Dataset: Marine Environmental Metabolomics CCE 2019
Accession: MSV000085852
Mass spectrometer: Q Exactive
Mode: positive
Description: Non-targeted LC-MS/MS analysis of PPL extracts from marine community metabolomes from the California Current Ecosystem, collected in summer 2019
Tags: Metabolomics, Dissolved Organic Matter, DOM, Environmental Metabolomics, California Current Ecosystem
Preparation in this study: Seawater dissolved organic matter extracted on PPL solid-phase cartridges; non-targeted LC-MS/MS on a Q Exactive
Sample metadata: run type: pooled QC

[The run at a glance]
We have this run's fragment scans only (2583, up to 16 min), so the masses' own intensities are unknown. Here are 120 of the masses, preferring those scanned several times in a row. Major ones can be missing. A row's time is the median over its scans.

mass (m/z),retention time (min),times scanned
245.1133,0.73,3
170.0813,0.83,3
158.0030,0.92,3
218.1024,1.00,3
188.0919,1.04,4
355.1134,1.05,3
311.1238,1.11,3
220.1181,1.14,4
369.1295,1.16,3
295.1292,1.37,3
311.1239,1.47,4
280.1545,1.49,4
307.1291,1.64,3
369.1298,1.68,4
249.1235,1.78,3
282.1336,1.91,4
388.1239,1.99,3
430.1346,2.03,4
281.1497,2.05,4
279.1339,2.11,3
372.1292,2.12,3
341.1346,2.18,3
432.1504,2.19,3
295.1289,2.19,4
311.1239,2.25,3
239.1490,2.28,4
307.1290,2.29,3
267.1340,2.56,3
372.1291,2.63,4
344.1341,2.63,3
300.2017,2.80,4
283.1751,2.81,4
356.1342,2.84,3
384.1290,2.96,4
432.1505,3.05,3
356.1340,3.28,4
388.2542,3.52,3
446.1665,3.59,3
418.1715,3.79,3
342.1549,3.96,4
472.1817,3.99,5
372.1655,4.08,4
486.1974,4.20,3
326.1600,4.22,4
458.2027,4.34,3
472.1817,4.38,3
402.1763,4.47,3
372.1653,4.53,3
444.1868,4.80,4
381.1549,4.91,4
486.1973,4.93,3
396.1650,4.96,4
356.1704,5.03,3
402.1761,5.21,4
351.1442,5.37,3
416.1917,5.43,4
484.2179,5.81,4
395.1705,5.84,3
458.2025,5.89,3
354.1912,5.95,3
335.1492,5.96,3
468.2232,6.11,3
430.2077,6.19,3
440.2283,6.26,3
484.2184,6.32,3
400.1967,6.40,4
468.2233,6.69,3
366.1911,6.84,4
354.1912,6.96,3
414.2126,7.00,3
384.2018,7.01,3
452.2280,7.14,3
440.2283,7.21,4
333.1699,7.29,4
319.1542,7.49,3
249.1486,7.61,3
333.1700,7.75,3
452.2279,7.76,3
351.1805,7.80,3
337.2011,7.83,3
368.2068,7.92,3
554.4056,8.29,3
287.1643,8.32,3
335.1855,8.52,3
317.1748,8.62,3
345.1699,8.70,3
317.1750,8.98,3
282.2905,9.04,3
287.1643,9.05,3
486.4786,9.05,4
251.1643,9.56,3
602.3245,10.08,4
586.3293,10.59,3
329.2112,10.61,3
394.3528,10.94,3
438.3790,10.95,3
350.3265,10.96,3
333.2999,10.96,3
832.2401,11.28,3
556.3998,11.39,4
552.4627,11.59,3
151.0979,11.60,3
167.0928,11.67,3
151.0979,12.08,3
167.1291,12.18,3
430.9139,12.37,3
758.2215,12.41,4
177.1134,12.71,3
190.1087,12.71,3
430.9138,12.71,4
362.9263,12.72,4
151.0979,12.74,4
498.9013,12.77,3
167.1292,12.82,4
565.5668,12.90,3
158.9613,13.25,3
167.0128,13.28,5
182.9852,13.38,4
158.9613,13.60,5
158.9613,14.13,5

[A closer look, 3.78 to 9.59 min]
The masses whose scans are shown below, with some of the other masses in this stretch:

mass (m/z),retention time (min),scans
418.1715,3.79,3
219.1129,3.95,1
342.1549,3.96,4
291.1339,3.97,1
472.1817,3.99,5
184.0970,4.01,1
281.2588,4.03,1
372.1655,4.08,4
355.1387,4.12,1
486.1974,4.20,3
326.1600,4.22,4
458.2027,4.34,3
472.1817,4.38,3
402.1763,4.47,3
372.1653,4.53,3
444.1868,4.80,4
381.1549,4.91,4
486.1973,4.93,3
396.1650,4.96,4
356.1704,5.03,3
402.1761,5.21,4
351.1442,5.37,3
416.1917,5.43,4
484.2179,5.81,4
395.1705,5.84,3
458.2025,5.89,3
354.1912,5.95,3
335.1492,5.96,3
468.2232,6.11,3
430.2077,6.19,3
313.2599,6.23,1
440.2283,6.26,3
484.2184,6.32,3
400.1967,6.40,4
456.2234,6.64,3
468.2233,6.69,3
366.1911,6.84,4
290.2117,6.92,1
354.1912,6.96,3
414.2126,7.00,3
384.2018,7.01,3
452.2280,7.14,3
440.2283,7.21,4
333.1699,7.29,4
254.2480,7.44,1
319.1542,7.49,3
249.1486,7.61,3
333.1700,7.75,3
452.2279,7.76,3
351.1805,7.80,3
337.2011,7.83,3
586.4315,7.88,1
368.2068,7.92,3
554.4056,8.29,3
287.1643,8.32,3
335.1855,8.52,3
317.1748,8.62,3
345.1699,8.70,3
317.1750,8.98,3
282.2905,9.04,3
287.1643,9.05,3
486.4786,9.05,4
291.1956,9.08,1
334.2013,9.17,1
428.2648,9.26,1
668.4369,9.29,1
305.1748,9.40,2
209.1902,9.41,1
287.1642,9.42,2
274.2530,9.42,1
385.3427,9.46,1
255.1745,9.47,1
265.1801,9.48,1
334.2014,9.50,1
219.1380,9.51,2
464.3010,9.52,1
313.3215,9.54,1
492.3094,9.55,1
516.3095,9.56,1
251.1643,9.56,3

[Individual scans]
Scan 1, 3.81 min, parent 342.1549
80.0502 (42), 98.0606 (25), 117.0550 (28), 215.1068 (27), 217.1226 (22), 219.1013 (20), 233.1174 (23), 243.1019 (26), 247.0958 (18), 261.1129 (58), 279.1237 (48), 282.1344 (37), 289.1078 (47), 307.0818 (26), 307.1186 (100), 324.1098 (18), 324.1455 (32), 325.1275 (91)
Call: Composition C16H24NO7+; not identified further. Confidence 1.00.
Peak assignments:
  m/z 324.1455 C16H22NO6+
  m/z 307.1186 C16H19O6+
  m/z 289.1078 C16H17O5+
  m/z 282.1344 C14H20NO5+
  m/z 279.1237 C15H19O5+
  m/z 261.1129 C15H17O4+
  m/z 243.1019 C15H15O3+
  m/z 233.1174 C14H17O3+
  m/z 217.1226 C14H17O2+
  m/z 215.1068 C14H15O2+
  m/z 117.0550 C5H9O3+

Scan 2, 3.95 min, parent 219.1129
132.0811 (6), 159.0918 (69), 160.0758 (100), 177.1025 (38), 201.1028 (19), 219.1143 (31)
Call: Level 3: related to the [M+H]+ ion of C5:0 Serotonin, CCCCC(=O)NCCc1c[nH]c2ccc(O)cc12, with -C3H6 (-42.0470 Da). So [M+H]+ of C12H14N2O2. The scaffold is a hypothesis.
Peak assignments:
  m/z 219.1143 precursor
  m/z 201.1028 C12H13N2O+
  m/z 177.1025 C10H13N2O+
  m/z 160.0758 C10H10NO+
  m/z 159.0918 C10H11N2+
  m/z 132.0811 C9H10N+

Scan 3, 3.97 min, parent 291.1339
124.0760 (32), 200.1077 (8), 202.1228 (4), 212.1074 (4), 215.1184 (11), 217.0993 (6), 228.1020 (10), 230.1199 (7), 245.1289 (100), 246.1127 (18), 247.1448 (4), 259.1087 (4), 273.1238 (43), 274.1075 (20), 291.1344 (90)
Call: Composition C15H19N2O4+; not identified further. Confidence 1.00.
Peak assignments:
  m/z 291.1344 precursor
  m/z 274.1075 C15H16NO4+
  m/z 273.1238 C15H17N2O3+
  m/z 259.1087 C14H15N2O3+
  m/z 247.1448 C14H19N2O2+
  m/z 246.1127 C14H16NO3+
  m/z 245.1289 C14H17N2O2+
  m/z 228.1020 C14H14NO2+
  m/z 215.1184 C13H15N2O+
  m/z 212.1074 C14H14NO+
  m/z 202.1228 C13H16NO+
  m/z 200.1077 C13H14NO+
  m/z 124.0760 C7H10NO+

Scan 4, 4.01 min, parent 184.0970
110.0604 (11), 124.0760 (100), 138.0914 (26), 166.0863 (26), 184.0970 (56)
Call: Composition C9H14NO3+; not identified further. Confidence 1.00.
Peak assignments:
  m/z 184.0970 precursor
  m/z 166.0863 C9H12NO2+
  m/z 138.0914 C8H12NO+
  m/z 124.0760 C7H10NO+
  m/z 110.0604 C6H8NO+

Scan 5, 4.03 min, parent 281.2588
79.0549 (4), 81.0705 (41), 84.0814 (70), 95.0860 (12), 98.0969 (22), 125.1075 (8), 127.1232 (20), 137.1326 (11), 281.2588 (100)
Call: Composition C17H33N2O+; not identified further. Confidence 0.99.
Peak assignments:
  m/z 281.2588 precursor
  m/z 137.1326 C10H17+
  m/z 127.1232 C7H15N2+
  m/z 125.1075 C7H13N2+
  m/z 98.0969 C6H12N+
  m/z 95.0860 C7H11+
  m/z 84.0814 C5H10N+
  m/z 81.0705 C6H9+
  m/z 79.0549 C6H7+

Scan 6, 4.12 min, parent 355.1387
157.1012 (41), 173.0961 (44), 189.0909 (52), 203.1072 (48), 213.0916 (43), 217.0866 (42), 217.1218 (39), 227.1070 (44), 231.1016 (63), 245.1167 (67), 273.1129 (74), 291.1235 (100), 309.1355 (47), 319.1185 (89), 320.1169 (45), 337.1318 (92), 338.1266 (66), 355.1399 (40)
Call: C17H23O8+; most likely C17H22O8 as [M+H]+. No structure assigned. Confidence 0.93.
Peak assignments:
  m/z 355.1399 precursor
  m/z 319.1185 C17H19O6+
  m/z 309.1355 C16H21O6+
  m/z 291.1235 C16H19O5+
  m/z 273.1129 C16H17O4+
  m/z 231.1016 C14H15O3+
  m/z 227.1070 C15H15O2+
  m/z 217.0866 C13H13O3+
  m/z 213.0916 C14H13O2+
  m/z 203.1072 C13H15O2+
  m/z 189.0909 C12H13O2+
  m/z 173.0961 C12H13O+
  m/z 157.1012 C12H13+

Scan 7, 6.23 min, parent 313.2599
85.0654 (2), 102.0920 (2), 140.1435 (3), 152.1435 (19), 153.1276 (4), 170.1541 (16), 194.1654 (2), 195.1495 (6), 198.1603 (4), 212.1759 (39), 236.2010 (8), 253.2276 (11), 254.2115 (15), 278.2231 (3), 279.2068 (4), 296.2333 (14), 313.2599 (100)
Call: C16H33N4O2+; most likely C16H32N4O2 as [M+H]+. No structure assigned. Confidence 0.96.
Peak assignments:
  m/z 313.2599 precursor
  m/z 296.2333 C16H30N3O2+
  m/z 278.2231 C16H28N3O+
  m/z 253.2276 C15H29N2O+
  m/z 236.2010 C15H26NO+
  m/z 212.1759 C11H22N3O+
  m/z 198.1603 C10H20N3O+
  m/z 195.1495 C11H19N2O+
  m/z 194.1654 C11H20N3+
  m/z 170.1541 C10H20NO+
  m/z 153.1276 C10H17O+
  m/z 152.1435 C10H18N+
  m/z 140.1435 C9H18N+
  m/z 102.0920 C5H12NO+
  m/z 85.0654 C5H9O+

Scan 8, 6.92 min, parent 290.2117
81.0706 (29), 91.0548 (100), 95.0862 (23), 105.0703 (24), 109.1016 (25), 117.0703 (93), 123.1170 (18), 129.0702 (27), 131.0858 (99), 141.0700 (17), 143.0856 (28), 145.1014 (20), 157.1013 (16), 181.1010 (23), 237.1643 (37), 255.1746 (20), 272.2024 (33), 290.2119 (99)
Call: Composition C18H28NO2+; not identified further. Confidence 0.99.
Peak assignments:
  m/z 290.2119 precursor
  m/z 272.2024 C18H26NO+
  m/z 255.1746 C18H23O+
  m/z 237.1643 C18H21+
  m/z 157.1013 C12H13+
  m/z 143.0856 C11H11+
  m/z 141.0700 C11H9+
  m/z 131.0858 C10H11+
  m/z 129.0702 C10H9+
  m/z 123.1170 C9H15+
  m/z 117.0703 C9H9+
  m/z 109.1016 C8H13+
  m/z 105.0703 C8H9+
  m/z 95.0862 C7H11+
  m/z 91.0548 C7H7+
  m/z 81.0706 C6H9+

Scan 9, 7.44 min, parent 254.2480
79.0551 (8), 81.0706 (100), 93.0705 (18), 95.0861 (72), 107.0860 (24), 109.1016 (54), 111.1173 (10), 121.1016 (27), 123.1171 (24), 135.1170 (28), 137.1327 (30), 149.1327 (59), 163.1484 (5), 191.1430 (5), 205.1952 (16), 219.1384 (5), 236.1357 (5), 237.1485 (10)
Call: Composition C16H32NO+; not identified further. Confidence 0.99.
Peak assignments:
  m/z 205.1952 C15H25+
  m/z 137.1327 C10H17+
  m/z 135.1170 C10H15+
  m/z 123.1171 C9H15+
  m/z 121.1016 C9H13+
  m/z 111.1173 C8H15+
  m/z 109.1016 C8H13+
  m/z 107.0860 C8H11+
  m/z 95.0861 C7H11+
  m/z 93.0705 C7H9+
  m/z 81.0706 C6H9+
  m/z 79.0551 C6H7+
Ranked candidates for C16H28O [M+NH4]+:
  3-methoxy-3,7,11-trimethyldodeca-1,6,10-triene, C=CC(C)(CCC=C(C)CCC=C(C)C)OC 19%
  1-methoxy-3,7,11-trimethyldodeca-2,6,10-triene, COCC=C(C)CCC=C(C)CCC=C(C)C 5%
  other 76%

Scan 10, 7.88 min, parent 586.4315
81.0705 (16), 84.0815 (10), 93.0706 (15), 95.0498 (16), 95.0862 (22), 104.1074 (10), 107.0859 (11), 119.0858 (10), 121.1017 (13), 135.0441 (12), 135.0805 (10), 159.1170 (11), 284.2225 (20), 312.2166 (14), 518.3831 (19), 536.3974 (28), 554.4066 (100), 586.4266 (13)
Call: C32H60NO8+; most likely C32H59NO8 as [M+H]+. No structure assigned. Confidence 0.94.
Peak assignments:
  m/z 554.4066 C31H56NO7+
  m/z 536.3974 C31H54NO6+
  m/z 284.2225 C16H30NO3+
  m/z 159.1170 C12H15+
  m/z 135.0805 C9H11O+
  m/z 135.0441 C8H7O2+
  m/z 121.1017 C9H13+
  m/z 119.0858 C9H11+
  m/z 107.0859 C8H11+
  m/z 104.1074 C5H14NO+
  m/z 95.0862 C7H11+
  m/z 95.0498 C6H7O+
  m/z 93.0706 C7H9+
  m/z 84.0815 C5H10N+
  m/z 81.0705 C6H9+

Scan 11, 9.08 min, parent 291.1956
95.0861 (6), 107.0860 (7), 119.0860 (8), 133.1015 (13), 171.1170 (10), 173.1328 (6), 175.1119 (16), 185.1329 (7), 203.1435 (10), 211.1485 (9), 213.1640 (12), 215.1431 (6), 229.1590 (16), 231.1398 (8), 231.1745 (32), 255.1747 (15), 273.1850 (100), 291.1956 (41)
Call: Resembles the [M+H]+ spectrum of parthenolide (C=C1C(=O)OC2C1CCC(C)=CCCC1(C)OC21, m/z 249.1485); the precursor differs by +C3H6. Likely C18H26O3, observed as [M+H]+. The scaffold is a hypothesis.
Peak assignments:
  m/z 291.1956 precursor
  m/z 273.1850 C18H25O2+
  m/z 255.1747 C18H23O+
  m/z 231.1745 C16H23O+
  m/z 231.1398 C15H19O2+
  m/z 215.1431 C15H19O+
  m/z 213.1640 C16H21+
  m/z 203.1435 C14H19O+
  m/z 185.1329 C14H17+
  m/z 175.1119 C12H15O+
  m/z 173.1328 C13H17+
  m/z 171.1170 C13H15+
  m/z 119.0860 C9H11+
  m/z 107.0860 C8H11+
  m/z 95.0861 C7H11+

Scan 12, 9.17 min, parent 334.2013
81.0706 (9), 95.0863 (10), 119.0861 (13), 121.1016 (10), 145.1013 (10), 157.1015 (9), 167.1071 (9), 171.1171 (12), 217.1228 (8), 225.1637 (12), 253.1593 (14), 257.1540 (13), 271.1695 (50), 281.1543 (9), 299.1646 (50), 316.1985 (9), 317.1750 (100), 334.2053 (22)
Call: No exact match. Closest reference: Psilostachyin B, C=C1C(=O)OC2C1CCC(C)=C1CCC(=O)OC12C ([M+NH4]+ 280.1543), shifted by +54.0470 (+C4H6). So [M+NH4]+ of C19H24O4. The scaffold is a hypothesis.
Peak assignments:
  m/z 334.2053 precursor
  m/z 317.1750 C19H25O4+
  m/z 299.1646 C19H23O3+
  m/z 281.1543 C19H21O2+
  m/z 271.1695 C18H23O2+
  m/z 257.1540 C17H21O2+
  m/z 253.1593 C18H21O+
  m/z 217.1228 C14H17O2+
  m/z 171.1171 C13H15+
  m/z 157.1015 C12H13+
  m/z 121.1016 C9H13+
  m/z 119.0861 C9H11+
  m/z 81.0706 C6H9+

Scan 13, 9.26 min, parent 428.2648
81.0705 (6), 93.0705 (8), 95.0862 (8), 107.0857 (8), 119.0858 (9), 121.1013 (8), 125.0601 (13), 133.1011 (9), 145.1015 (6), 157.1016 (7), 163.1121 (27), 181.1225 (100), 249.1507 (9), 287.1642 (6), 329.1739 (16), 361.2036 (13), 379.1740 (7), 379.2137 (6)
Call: C22H38NO7+; most likely C22H34O7 as [M+NH4]+. No structure assigned. Confidence 0.97.
Peak assignments:
  m/z 379.2137 C21H31O6+
  m/z 361.2036 C21H29O5+
  m/z 181.1225 C11H17O2+
  m/z 163.1121 C11H15O+
  m/z 157.1016 C12H13+
  m/z 125.0601 C7H9O2+
  m/z 121.1013 C9H13+
  m/z 119.0858 C9H11+
  m/z 107.0857 C8H11+
  m/z 95.0862 C7H11+
  m/z 93.0705 C7H9+
  m/z 81.0705 C6H9+

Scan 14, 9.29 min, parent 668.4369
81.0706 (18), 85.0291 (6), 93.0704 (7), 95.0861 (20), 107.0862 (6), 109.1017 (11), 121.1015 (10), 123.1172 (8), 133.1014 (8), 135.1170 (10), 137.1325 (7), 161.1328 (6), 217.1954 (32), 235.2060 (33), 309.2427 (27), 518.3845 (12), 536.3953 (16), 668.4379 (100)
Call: Composition C36H62NO10+; not identified further. Confidence 0.99.
Peak assignments:
  m/z 668.4379 precursor
  m/z 536.3953 C31H54NO6+
  m/z 518.3845 C31H52NO5+
  m/z 309.2427 C19H33O3+
  m/z 235.2060 C16H27O+
  m/z 217.1954 C16H25+
  m/z 161.1328 C12H17+
  m/z 137.1325 C10H17+
  m/z 135.1170 C10H15+
  m/z 123.1172 C9H15+
  m/z 121.1015 C9H13+
  m/z 109.1017 C8H13+
  m/z 107.0862 C8H11+
  m/z 95.0861 C7H11+
  m/z 93.0704 C7H9+
  m/z 85.0291 C4H5O2+
  m/z 81.0706 C6H9+

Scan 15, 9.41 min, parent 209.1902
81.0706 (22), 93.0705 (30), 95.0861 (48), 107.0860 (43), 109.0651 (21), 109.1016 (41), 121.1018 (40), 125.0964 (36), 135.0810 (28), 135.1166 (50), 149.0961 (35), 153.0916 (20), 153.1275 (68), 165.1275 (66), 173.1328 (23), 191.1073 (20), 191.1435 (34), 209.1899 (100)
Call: Composition C14H25O+; not identified further. Confidence 1.00.
Peak assignments:
  m/z 209.1899 precursor
  m/z 165.1275 C11H17O+
  m/z 153.1275 C10H17O+
  m/z 135.1166 C10H15+
  m/z 125.0964 C8H13O+
  m/z 121.1018 C9H13+
  m/z 109.1016 C8H13+
  m/z 109.0651 C7H9O+
  m/z 107.0860 C8H11+
  m/z 95.0861 C7H11+
  m/z 93.0705 C7H9+
  m/z 81.0706 C6H9+

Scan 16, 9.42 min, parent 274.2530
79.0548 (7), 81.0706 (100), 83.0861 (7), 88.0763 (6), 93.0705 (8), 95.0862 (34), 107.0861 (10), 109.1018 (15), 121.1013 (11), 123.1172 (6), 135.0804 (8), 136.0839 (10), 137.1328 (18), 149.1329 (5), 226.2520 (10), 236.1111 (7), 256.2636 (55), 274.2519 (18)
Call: Composition C19H32N+; not identified further. Confidence 1.00.
Peak assignments:
  m/z 274.2519 precursor
  m/z 149.1329 C11H17+
  m/z 137.1328 C10H17+
  m/z 123.1172 C9H15+
  m/z 121.1013 C9H13+
  m/z 109.1018 C8H13+
  m/z 107.0861 C8H11+
  m/z 95.0862 C7H11+
  m/z 93.0705 C7H9+
  m/z 83.0861 C6H11+
  m/z 81.0706 C6H9+
  m/z 79.0548 C6H7+

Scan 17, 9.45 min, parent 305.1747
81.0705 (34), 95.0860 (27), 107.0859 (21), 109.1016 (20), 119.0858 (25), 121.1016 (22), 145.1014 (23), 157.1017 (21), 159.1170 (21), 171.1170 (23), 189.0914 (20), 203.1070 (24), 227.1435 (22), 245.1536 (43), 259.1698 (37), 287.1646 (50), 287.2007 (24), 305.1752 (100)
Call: Composition C18H25O4+; not identified further. Confidence 1.00.
Peak assignments:
  m/z 305.1752 precursor
  m/z 287.1646 C18H23O3+
  m/z 259.1698 C17H23O2+
  m/z 227.1435 C16H19O+
  m/z 203.1070 C13H15O2+
  m/z 189.0914 C12H13O2+
  m/z 171.1170 C13H15+
  m/z 159.1170 C12H15+
  m/z 157.1017 C12H13+
  m/z 121.1016 C9H13+
  m/z 119.0858 C9H11+
  m/z 109.1016 C8H13+
  m/z 107.0859 C8H11+
  m/z 95.0860 C7H11+
  m/z 81.0705 C6H9+

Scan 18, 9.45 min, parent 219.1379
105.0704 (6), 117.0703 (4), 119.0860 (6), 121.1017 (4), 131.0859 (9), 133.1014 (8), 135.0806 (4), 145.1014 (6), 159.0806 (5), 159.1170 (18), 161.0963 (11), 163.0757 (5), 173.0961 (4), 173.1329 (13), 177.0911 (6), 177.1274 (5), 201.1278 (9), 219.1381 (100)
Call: Composition C14H19O2+; not identified further. Confidence 1.00.
Peak assignments:
  m/z 219.1381 precursor
  m/z 201.1278 C14H17O+
  m/z 177.1274 C12H17O+
  m/z 177.0911 C11H13O2+
  m/z 173.1329 C13H17+
  m/z 173.0961 C12H13O+
  m/z 163.0757 C10H11O2+
  m/z 161.0963 C11H13O+
  m/z 159.1170 C12H15+
  m/z 159.0806 C11H11O+
  m/z 135.0806 C9H11O+
  m/z 131.0859 C10H11+
  m/z 121.1017 C9H13+
  m/z 119.0860 C9H11+
  m/z 117.0703 C9H9+
  m/z 105.0704 C8H9+

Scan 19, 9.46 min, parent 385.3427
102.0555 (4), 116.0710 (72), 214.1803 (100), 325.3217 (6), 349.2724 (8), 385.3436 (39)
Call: C22H45N2O3+; most likely C22H44N2O3 as [M+H]+. No structure assigned. Confidence 0.97.
Peak assignments:
  m/z 385.3436 precursor
  m/z 325.3217 C20H41N2O+
  m/z 214.1803 C12H24NO2+
  m/z 116.0710 C5H10NO2+
  m/z 102.0555 C4H8NO2+

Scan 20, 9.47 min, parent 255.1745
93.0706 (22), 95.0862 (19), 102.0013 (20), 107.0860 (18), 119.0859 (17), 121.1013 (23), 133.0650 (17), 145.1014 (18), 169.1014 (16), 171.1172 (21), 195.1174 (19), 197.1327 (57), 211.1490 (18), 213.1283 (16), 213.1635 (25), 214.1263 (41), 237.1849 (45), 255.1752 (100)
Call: Composition C18H23O+; not identified further. Confidence 0.94.
Peak assignments:
  m/z 255.1752 precursor
  m/z 213.1283 C15H17O+
  m/z 211.1490 C16H19+
  m/z 197.1327 C15H17+
  m/z 195.1174 C15H15+
  m/z 171.1172 C13H15+
  m/z 169.1014 C13H13+
  m/z 133.0650 C9H9O+
  m/z 121.1013 C9H13+
  m/z 119.0859 C9H11+
  m/z 107.0860 C8H11+
  m/z 95.0862 C7H11+
  m/z 93.0706 C7H9+

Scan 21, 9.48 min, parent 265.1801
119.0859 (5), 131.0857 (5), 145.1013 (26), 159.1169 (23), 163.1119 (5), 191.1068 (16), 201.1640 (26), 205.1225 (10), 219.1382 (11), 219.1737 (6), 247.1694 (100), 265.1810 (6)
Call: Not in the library, but it fragments like parthenolide (C=C1C(=O)OC2C1CCC(C)=CCCC1(C)OC21) offset by +16.0313 = +CH4. So [M+H]+ of C16H24O3. The link is tentative.
Peak assignments:
  m/z 265.1810 precursor
  m/z 247.1694 C16H23O2+
  m/z 219.1382 C14H19O2+
  m/z 205.1225 C13H17O2+
  m/z 201.1640 C15H21+
  m/z 191.1068 C12H15O2+
  m/z 163.1119 C11H15O+
  m/z 159.1169 C12H15+
  m/z 131.0857 C10H11+
  m/z 119.0859 C9H11+

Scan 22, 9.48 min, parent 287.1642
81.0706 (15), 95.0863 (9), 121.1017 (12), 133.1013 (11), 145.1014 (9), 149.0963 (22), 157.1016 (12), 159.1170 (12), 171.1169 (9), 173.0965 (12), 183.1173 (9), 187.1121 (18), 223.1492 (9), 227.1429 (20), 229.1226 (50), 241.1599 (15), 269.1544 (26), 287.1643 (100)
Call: Composition C18H23O3+; not identified further. Confidence 1.00.
Peak assignments:
  m/z 287.1643 precursor
  m/z 269.1544 C18H21O2+
  m/z 241.1599 C17H21O+
  m/z 229.1226 C15H17O2+
  m/z 223.1492 C17H19+
  m/z 187.1121 C13H15O+
  m/z 183.1173 C14H15+
  m/z 173.0965 C12H13O+
  m/z 171.1169 C13H15+
  m/z 159.1170 C12H15+
  m/z 157.1016 C12H13+
  m/z 149.0963 C10H13O+
  m/z 121.1017 C9H13+
  m/z 95.0863 C7H11+
  m/z 81.0706 C6H9+

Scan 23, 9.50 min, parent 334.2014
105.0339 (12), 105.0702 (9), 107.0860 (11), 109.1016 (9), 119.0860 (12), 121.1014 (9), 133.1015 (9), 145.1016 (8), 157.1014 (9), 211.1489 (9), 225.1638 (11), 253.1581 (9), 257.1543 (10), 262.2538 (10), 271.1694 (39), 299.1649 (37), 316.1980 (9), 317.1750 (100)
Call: C19H28NO4+; most likely C19H24O4 as [M+NH4]+. No structure assigned. Confidence 0.95.
Peak assignments:
  m/z 317.1750 C19H25O4+
  m/z 299.1649 C19H23O3+
  m/z 271.1694 C18H23O2+
  m/z 257.1543 C17H21O2+
  m/z 225.1638 C17H21+
  m/z 211.1489 C16H19+
  m/z 157.1014 C12H13+
  m/z 121.1014 C9H13+
  m/z 119.0860 C9H11+
  m/z 109.1016 C8H13+
  m/z 107.0860 C8H11+
  m/z 105.0702 C8H9+
  m/z 105.0339 C7H5O+

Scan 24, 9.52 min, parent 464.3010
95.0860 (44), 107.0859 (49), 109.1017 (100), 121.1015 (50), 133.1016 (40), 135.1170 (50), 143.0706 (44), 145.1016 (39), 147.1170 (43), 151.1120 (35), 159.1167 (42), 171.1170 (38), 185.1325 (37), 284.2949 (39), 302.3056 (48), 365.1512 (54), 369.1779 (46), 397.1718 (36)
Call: Composition C26H42NO6+; not identified further. Confidence 0.99.
Peak assignments:
  m/z 284.2949 C18H38NO+
  m/z 185.1325 C14H17+
  m/z 171.1170 C13H15+
  m/z 159.1167 C12H15+
  m/z 151.1120 C10H15O+
  m/z 147.1170 C11H15+
  m/z 143.0706 C7H11O3+
  m/z 135.1170 C10H15+
  m/z 121.1015 C9H13+
  m/z 109.1017 C8H13+
  m/z 107.0859 C8H11+
  m/z 95.0860 C7H11+

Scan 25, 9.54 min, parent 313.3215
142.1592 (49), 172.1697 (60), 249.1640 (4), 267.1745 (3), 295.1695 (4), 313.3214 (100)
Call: C19H41N2O+; most likely C19H40N2O as [M+H]+. No structure assigned. Confidence 0.97. Class: Carboxylic acids and derivatives.
Peak assignments:
  m/z 313.3214 precursor
  m/z 172.1697 C10H22NO+
  m/z 142.1592 C9H20N+

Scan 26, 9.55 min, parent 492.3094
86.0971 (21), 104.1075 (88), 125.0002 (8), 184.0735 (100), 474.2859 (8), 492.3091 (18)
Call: Level 3: LPC 16:2 | C24H46NO7P | [M+H]+.
Peak assignments:
  m/z 492.3091 precursor
  m/z 184.0735 C5H15NO4P+
  m/z 125.0002 C2H6O4P+
  m/z 104.1075 C5H14NO+
  m/z 86.0971 C5H12N+

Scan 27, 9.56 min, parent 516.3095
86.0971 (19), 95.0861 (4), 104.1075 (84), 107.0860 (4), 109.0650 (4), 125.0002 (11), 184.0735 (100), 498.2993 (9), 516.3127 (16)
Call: [M+H]+ of LPC 18:4, C26H46NO7P (rule-based lipid annotation). The chain is known only by its carbons and double bonds.
Peak assignments:
  m/z 516.3127 precursor
  m/z 498.2993 C26H45NO6P+
  m/z 184.0735 C5H15NO4P+
  m/z 125.0002 C2H6O4P+
  m/z 109.0650 C7H9O+
  m/z 107.0860 C8H11+
  m/z 104.1075 C5H14NO+
  m/z 95.0861 C7H11+
  m/z 86.0971 C5H12N+

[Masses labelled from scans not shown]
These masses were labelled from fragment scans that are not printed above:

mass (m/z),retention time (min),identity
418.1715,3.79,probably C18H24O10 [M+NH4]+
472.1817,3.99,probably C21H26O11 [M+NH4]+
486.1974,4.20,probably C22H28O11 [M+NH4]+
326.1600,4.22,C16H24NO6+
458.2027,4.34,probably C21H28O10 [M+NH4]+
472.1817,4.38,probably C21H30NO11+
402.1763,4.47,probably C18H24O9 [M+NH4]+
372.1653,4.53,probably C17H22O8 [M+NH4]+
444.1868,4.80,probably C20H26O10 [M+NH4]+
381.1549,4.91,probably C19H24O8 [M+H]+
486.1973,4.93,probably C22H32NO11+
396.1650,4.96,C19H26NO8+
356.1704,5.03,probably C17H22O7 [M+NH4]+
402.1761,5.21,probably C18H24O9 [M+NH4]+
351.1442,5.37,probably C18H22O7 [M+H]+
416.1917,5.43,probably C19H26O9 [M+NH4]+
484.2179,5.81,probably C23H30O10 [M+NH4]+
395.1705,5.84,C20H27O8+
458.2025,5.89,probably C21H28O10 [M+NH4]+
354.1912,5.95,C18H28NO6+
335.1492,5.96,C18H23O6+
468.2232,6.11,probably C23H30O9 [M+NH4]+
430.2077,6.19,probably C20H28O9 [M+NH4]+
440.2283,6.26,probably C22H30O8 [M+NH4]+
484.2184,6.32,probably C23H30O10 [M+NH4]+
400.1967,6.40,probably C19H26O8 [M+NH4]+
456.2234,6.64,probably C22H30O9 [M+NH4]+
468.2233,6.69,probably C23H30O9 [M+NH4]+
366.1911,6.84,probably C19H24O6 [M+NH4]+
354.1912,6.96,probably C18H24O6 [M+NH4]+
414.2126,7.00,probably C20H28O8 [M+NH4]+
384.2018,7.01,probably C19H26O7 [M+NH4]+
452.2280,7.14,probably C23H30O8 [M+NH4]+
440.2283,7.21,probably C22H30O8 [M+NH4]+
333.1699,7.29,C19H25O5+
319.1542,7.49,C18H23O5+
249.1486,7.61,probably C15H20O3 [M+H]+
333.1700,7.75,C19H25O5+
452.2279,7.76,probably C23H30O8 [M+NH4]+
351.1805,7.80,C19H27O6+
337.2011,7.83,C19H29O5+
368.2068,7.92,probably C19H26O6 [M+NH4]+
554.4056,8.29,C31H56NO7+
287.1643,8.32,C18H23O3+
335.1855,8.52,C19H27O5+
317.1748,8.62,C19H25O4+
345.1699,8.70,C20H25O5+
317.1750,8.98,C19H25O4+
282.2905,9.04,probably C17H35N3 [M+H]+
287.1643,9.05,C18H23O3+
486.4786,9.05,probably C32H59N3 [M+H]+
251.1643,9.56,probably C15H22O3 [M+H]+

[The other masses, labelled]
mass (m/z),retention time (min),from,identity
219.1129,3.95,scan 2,probably C12H14N2O2 [M+H]+
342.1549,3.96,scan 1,C16H24NO7+
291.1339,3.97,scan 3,C15H19N2O4+
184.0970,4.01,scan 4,C9H14NO3+
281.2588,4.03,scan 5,C17H33N2O+
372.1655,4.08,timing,probably [M+NH4]+ of the molecule that gives 355.1387 (C17H22O8)
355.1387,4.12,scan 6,probably C17H22O8 [M+H]+
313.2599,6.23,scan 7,probably C16H32N4O2 [M+H]+
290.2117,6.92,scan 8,C18H28NO2+
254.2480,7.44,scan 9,C16H32NO+
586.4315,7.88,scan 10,probably C32H59NO8 [M+H]+
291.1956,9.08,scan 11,probably C18H26O3 [M+H]+
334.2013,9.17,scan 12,probably C19H24O4 [M+NH4]+
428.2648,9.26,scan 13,probably C22H34O7 [M+NH4]+
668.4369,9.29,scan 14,C36H62NO10+
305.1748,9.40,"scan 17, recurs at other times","C18H25O4+ (perhaps background, or a peak's tail)"
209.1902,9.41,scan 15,C14H25O+
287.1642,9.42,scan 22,C18H23O3+
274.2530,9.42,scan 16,C19H32N+
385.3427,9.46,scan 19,probably C22H44N2O3 [M+H]+
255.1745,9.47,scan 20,C18H23O+
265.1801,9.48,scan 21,probably C16H24O3 [M+H]+
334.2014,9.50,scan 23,probably C19H24O4 [M+NH4]+
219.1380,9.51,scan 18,C14H19O2+
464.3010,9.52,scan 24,C26H42NO6+
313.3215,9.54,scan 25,probably C19H40N2O [M+H]+
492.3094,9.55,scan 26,"LPC 16:2, C24H46NO7P [M+H]+"
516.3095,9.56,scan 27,"LPC 18:4, C26H46NO7P [M+H]+"

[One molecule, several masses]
- At 4.12 min, 2 masses probably come from one molecule, C17H22O8: 355.1387 [M+H]+ and 372.1655 [M+NH4]+.